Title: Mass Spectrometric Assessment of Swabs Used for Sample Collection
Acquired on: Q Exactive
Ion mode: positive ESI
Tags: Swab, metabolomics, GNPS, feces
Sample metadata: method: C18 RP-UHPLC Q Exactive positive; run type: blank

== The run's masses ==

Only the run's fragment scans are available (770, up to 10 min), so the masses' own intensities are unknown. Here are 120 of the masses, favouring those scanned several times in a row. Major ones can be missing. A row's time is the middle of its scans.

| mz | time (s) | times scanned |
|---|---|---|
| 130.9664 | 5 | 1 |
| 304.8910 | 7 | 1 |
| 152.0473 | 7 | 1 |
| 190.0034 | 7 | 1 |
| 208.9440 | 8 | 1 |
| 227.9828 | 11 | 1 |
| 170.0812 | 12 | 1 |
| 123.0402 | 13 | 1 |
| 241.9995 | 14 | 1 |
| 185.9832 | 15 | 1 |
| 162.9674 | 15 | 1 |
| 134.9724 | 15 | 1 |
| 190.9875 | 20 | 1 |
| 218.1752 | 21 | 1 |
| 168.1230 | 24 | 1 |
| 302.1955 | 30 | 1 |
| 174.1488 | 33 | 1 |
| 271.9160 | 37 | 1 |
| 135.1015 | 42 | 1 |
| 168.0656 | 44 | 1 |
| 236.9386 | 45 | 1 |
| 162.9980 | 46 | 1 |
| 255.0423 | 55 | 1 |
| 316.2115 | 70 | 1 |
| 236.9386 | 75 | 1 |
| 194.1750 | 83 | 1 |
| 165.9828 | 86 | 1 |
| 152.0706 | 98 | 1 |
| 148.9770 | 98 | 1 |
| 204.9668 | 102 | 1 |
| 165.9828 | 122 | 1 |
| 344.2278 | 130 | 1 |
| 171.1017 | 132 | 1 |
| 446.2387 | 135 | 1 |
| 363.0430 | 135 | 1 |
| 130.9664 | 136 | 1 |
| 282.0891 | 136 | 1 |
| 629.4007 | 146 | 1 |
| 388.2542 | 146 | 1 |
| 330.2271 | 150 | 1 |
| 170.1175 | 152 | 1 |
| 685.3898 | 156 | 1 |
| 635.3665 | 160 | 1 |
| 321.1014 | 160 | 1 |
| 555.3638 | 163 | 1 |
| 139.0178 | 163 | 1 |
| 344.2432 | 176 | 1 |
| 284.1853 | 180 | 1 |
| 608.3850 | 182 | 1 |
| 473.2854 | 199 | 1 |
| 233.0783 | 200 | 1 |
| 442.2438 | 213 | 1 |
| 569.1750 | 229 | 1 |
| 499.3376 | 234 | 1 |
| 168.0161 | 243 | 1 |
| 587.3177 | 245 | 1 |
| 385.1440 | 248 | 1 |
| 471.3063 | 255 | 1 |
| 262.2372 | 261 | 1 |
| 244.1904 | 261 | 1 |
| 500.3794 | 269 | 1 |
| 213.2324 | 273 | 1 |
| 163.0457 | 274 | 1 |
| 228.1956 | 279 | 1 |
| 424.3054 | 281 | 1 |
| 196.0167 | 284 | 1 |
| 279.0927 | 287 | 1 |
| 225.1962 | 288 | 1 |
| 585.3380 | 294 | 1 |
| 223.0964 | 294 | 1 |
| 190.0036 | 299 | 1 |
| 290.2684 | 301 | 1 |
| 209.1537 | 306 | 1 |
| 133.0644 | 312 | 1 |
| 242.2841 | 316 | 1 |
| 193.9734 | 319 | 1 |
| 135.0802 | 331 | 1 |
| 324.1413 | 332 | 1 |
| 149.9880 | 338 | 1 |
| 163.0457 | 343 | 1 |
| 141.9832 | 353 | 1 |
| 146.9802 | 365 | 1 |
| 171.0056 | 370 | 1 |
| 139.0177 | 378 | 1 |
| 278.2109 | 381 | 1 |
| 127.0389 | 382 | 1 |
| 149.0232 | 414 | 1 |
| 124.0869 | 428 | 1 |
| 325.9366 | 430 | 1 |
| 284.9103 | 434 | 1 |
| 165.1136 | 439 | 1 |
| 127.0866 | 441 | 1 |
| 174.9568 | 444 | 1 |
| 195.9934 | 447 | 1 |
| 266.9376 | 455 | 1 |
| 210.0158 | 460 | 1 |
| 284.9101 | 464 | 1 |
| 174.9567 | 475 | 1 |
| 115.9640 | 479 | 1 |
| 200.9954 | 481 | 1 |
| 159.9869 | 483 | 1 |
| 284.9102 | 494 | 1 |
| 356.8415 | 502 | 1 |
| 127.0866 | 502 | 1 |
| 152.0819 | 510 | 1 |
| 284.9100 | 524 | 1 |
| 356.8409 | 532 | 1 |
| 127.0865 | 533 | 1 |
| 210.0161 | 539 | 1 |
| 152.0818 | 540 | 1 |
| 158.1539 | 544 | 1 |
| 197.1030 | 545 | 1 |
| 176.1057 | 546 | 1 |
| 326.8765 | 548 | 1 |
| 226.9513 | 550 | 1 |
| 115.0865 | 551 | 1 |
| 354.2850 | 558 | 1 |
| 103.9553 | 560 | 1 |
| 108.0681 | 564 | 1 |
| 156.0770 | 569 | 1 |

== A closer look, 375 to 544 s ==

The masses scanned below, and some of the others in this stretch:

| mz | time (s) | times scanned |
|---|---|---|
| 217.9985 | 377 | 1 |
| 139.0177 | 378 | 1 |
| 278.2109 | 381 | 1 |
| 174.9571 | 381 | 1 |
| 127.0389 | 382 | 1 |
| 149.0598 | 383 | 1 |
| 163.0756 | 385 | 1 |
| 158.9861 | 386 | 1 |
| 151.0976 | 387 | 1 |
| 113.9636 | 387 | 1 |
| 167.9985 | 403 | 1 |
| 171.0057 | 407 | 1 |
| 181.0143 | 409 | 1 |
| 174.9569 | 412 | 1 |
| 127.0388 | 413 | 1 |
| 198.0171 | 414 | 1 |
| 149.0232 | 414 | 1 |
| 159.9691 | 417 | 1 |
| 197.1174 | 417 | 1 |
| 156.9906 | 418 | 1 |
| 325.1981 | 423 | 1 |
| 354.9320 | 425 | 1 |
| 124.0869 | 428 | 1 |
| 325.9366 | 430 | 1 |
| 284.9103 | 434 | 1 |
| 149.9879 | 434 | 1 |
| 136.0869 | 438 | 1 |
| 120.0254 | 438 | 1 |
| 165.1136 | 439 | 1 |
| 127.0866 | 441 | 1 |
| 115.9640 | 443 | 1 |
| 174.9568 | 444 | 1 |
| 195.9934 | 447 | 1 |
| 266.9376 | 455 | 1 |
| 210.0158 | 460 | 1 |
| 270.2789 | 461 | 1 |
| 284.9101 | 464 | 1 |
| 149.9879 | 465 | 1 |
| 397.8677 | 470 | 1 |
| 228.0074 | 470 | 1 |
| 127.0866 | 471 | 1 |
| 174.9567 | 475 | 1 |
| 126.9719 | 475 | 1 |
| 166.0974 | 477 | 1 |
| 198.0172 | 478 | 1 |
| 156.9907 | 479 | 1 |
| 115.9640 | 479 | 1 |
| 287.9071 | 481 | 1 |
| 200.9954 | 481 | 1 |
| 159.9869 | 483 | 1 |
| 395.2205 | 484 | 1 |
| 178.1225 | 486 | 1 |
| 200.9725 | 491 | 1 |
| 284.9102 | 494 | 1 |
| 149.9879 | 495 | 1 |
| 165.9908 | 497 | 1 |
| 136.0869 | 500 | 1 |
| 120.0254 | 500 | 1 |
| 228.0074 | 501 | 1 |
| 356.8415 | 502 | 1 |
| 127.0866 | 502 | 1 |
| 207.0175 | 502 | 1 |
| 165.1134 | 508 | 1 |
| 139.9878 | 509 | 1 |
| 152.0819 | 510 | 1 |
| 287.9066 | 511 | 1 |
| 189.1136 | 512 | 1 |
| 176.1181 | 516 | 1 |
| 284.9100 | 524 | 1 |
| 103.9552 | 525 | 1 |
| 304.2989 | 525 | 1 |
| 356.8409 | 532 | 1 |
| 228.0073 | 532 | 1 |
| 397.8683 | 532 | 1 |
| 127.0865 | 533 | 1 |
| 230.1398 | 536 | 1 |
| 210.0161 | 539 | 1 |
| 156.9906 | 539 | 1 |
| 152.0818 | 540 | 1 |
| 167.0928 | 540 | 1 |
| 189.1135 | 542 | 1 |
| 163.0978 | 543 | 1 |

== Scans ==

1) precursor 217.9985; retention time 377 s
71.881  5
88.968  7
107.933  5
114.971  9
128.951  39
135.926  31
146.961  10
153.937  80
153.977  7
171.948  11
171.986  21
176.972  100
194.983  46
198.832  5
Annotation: Likely inorganic or metal-containing ion. Estimated probability 0.80.

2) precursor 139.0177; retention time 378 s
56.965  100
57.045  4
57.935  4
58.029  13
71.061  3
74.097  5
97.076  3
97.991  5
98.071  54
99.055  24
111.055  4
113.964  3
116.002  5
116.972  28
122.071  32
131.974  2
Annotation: Likely inorganic or metal-containing ion. This scan alone may not settle the call. Estimated probability 0.78.

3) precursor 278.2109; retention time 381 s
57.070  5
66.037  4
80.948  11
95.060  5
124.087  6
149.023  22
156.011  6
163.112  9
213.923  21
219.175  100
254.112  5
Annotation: Tentative composition C17H28NO2+. Estimated probability 0.52.
Peak assignments:
57.070: C4H9+
163.112: C11H15O+
219.175: C15H23O+ loss of C2H5NO

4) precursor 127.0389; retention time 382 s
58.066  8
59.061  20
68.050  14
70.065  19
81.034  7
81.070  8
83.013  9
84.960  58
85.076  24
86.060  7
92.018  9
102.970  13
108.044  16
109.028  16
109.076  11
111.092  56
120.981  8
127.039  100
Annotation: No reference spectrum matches. No confident formula. Losses from the precursor: H2O to 109.028, CH2O2 to 81.034.

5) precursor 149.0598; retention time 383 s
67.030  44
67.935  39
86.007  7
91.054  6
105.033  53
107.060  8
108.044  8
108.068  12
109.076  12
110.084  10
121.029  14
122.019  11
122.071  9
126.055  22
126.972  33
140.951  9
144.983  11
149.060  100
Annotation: Tentative composition C9H9O2+.

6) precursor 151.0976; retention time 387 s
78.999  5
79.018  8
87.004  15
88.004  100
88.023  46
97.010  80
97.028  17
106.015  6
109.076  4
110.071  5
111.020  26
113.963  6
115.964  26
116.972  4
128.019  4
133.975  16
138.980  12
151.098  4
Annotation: Tentative composition C7H11N4+. The call may need more than this one scan. Much of the strong signal is not assigned to this ion.

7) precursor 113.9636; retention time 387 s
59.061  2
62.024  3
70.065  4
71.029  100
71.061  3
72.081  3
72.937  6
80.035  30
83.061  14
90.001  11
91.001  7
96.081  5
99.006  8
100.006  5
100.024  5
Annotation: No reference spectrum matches. No confident formula.

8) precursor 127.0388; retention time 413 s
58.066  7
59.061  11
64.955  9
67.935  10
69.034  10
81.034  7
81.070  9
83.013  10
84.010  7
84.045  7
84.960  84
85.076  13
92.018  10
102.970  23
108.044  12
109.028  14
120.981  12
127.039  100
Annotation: Tentative composition C6H7O3+.

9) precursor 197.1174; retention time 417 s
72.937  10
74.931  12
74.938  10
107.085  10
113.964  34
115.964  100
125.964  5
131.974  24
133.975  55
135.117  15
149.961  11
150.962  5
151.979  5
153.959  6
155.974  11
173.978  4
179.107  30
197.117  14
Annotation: The ion is C11H17O3+. Much of the strong signal is not assigned to this ion.

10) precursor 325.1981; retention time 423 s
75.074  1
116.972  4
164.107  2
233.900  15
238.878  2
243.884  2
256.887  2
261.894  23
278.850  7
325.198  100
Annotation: The ion is C16H30NaO5+. This ion alone may not settle the call.

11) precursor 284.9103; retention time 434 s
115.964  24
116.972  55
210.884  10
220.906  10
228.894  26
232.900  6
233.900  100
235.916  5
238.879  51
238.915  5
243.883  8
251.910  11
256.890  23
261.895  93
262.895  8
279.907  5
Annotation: Likely inorganic or metal-containing ion. Estimated probability 0.80.

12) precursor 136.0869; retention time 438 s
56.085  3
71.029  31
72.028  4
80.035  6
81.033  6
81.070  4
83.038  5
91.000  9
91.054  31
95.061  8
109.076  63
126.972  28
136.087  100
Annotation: The ion is C7H10N3+. This scan alone may not settle the call.

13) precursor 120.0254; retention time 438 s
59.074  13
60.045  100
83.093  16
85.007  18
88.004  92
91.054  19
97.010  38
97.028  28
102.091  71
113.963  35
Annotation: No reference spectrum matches. No confident formula.

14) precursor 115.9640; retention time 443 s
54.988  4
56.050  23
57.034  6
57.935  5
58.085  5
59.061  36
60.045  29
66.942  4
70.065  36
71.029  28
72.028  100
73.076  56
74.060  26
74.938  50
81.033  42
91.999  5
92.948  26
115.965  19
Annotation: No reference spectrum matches. No confident formula.

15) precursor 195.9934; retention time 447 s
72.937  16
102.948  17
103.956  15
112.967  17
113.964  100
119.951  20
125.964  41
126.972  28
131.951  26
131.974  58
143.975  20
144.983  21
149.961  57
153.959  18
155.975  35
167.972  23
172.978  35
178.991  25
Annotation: Likely inorganic or metal-containing ion. Estimated probability 0.80.

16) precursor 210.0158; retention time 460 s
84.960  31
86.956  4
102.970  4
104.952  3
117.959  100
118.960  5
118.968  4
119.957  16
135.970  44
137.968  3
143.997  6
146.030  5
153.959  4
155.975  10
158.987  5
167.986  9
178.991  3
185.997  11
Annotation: Likely inorganic or metal-containing ion. Estimated probability 0.80.

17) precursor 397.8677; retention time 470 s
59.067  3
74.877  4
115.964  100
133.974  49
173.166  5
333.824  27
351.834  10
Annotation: Likely inorganic or metal-containing ion. Estimated probability 0.80.

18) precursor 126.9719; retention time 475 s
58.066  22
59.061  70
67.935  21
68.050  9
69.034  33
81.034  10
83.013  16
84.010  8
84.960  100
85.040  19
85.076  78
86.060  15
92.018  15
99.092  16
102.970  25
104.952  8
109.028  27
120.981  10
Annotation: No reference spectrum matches. No confident formula.

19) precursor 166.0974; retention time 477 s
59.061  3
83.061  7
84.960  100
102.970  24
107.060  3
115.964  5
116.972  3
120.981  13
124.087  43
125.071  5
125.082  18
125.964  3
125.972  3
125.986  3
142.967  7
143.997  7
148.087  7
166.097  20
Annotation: Tentative composition C8H12N3O+. Much of the strong signal is not assigned to this ion.

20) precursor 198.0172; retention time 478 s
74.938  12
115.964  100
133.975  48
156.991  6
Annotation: Likely inorganic or metal-containing ion. Estimated probability 0.80.

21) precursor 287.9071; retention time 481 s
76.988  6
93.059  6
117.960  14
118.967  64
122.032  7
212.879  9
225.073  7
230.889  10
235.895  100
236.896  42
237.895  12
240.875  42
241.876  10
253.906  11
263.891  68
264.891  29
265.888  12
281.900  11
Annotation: Likely inorganic or metal-containing ion. Estimated probability 0.80.

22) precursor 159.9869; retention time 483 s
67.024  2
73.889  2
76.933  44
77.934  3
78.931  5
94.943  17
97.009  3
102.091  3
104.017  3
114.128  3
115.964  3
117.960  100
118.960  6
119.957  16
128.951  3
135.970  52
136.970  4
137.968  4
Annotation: Likely inorganic or metal-containing ion. Estimated probability 0.65.

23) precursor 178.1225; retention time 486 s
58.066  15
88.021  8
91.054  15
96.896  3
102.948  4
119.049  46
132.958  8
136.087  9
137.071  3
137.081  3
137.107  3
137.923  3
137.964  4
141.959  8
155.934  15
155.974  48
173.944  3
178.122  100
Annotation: Likely formula C11H16NO ([M]+, ion C11H16NO+).

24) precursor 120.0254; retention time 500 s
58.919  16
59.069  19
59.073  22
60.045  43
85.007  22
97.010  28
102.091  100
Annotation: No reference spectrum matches. No confident formula.

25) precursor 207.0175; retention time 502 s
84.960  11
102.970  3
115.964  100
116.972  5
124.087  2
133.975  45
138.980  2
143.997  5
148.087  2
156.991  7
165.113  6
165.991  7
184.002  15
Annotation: Likely inorganic or metal-containing ion. This scan alone may not settle the call. Estimated probability 0.78.

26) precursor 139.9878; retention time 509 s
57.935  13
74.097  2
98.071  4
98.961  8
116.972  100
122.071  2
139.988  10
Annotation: Reads as nickel adduct ion (NiC4H6N2+). Estimated probability 0.60.

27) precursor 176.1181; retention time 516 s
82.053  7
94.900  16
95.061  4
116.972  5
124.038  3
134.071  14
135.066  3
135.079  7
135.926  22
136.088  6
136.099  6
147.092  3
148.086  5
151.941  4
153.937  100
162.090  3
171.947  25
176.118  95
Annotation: Tentative composition C10H14N3+. The call may need more than this one scan.

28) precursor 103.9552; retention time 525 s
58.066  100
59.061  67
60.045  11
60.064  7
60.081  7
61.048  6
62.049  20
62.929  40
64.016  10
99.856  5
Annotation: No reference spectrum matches. No confident formula.

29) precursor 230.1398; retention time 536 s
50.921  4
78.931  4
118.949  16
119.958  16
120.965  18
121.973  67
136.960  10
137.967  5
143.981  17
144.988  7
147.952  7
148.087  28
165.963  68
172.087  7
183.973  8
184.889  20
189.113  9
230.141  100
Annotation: Tentative composition C12H16N5+. This ion alone may not settle the call. Much of the strong signal is not assigned to this ion.

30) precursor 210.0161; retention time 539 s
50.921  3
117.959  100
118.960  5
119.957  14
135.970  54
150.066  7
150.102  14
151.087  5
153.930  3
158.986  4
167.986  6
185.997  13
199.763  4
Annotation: Likely inorganic or metal-containing ion. Estimated probability 0.80.

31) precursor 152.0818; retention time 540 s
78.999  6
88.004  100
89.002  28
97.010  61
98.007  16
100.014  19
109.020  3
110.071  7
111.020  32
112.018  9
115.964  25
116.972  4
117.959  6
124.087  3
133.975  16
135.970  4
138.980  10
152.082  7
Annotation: Tentative composition C7H10N3O+. The call may need more than this one scan. Much of the strong signal is not assigned to this ion.

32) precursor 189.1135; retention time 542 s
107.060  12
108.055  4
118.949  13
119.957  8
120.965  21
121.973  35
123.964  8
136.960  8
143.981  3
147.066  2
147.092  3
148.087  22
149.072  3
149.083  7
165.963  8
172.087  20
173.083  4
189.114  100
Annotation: Likely inorganic or metal-containing ion. Estimated probability 0.80.

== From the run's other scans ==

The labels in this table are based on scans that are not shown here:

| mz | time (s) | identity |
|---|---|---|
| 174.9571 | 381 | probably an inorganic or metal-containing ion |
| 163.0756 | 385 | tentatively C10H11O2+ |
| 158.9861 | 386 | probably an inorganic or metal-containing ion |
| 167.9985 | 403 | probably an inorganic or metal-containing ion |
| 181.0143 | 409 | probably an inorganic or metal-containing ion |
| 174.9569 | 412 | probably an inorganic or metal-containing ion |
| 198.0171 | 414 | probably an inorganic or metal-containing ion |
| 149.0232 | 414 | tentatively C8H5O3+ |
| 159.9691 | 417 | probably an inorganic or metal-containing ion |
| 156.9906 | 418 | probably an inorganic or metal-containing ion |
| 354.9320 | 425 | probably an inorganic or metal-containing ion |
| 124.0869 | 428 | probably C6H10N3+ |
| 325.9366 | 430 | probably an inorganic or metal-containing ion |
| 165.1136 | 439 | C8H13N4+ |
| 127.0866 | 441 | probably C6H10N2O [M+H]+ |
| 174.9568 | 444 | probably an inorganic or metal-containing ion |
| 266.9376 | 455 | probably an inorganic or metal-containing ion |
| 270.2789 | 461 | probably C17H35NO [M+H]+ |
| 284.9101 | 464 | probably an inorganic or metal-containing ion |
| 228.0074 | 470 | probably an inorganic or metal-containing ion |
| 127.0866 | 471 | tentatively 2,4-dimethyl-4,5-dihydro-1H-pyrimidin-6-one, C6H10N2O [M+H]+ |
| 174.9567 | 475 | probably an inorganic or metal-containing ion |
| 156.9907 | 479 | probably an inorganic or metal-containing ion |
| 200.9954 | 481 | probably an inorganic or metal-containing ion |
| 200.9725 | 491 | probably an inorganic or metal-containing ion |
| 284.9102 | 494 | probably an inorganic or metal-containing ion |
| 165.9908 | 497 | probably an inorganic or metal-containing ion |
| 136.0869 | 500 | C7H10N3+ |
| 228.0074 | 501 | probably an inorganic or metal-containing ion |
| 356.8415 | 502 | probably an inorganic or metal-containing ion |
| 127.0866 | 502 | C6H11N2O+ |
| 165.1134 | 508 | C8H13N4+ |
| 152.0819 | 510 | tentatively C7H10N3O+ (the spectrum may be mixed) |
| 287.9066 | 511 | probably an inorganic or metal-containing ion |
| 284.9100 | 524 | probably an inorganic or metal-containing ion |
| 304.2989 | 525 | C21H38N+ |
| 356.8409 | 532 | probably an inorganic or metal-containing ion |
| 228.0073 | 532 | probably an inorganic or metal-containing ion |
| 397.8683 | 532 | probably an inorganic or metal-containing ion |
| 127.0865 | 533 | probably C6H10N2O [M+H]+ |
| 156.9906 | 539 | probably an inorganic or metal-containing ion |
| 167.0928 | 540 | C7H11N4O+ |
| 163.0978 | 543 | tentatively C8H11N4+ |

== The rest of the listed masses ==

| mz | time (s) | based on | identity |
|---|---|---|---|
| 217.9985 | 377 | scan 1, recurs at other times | probably an inorganic or metal-containing ion (perhaps background, or a peak's tail) |
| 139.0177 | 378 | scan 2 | probably an inorganic or metal-containing ion |
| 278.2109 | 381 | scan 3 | tentatively C17H28NO2+ |
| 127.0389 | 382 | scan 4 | no label |
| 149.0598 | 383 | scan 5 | tentatively C9H9O2+ |
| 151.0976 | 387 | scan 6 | tentatively C7H11N4+ (the spectrum may be mixed) |
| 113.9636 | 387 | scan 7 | no label |
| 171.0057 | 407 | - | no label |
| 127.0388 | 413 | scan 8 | tentatively C6H7O3+ |
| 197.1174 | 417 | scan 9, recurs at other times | probably C11H17O3+ (the spectrum may be mixed) (perhaps background, or a peak's tail) |
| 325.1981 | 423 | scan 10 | probably C16H30NaO5+ |
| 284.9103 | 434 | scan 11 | probably an inorganic or metal-containing ion |
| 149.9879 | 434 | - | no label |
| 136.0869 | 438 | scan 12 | probably C7H10N3+ |
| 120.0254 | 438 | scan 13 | no label |
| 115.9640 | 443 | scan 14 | no label |
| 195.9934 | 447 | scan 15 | probably an inorganic or metal-containing ion |
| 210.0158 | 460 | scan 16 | probably an inorganic or metal-containing ion |
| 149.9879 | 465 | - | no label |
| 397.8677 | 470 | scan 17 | probably an inorganic or metal-containing ion |
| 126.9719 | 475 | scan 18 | no label |
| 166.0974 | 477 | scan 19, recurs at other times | tentatively C8H12N3O+ (the spectrum may be mixed) (perhaps background, or a peak's tail) |
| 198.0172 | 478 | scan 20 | probably an inorganic or metal-containing ion |
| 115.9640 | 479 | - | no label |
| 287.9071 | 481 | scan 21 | probably an inorganic or metal-containing ion |
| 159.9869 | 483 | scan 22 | probably an inorganic or metal-containing ion |
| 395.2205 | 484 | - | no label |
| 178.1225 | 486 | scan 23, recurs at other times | probably C11H16NO [M]+ (perhaps background, or a peak's tail) |
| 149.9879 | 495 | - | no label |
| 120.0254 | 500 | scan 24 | no label |
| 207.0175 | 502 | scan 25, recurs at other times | probably an inorganic or metal-containing ion (perhaps background, or a peak's tail) |
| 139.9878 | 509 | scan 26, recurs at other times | probably a nickel adduct ion (perhaps background, or a peak's tail) |
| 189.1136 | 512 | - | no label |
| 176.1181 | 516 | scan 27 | tentatively C10H14N3+ |
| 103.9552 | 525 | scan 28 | no label |
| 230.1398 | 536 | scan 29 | tentatively C12H16N5+ (the spectrum may be mixed) |
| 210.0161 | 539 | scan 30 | probably an inorganic or metal-containing ion |
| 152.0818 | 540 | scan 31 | tentatively C7H10N3O+ (the spectrum may be mixed) |
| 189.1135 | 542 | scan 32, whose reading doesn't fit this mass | no label |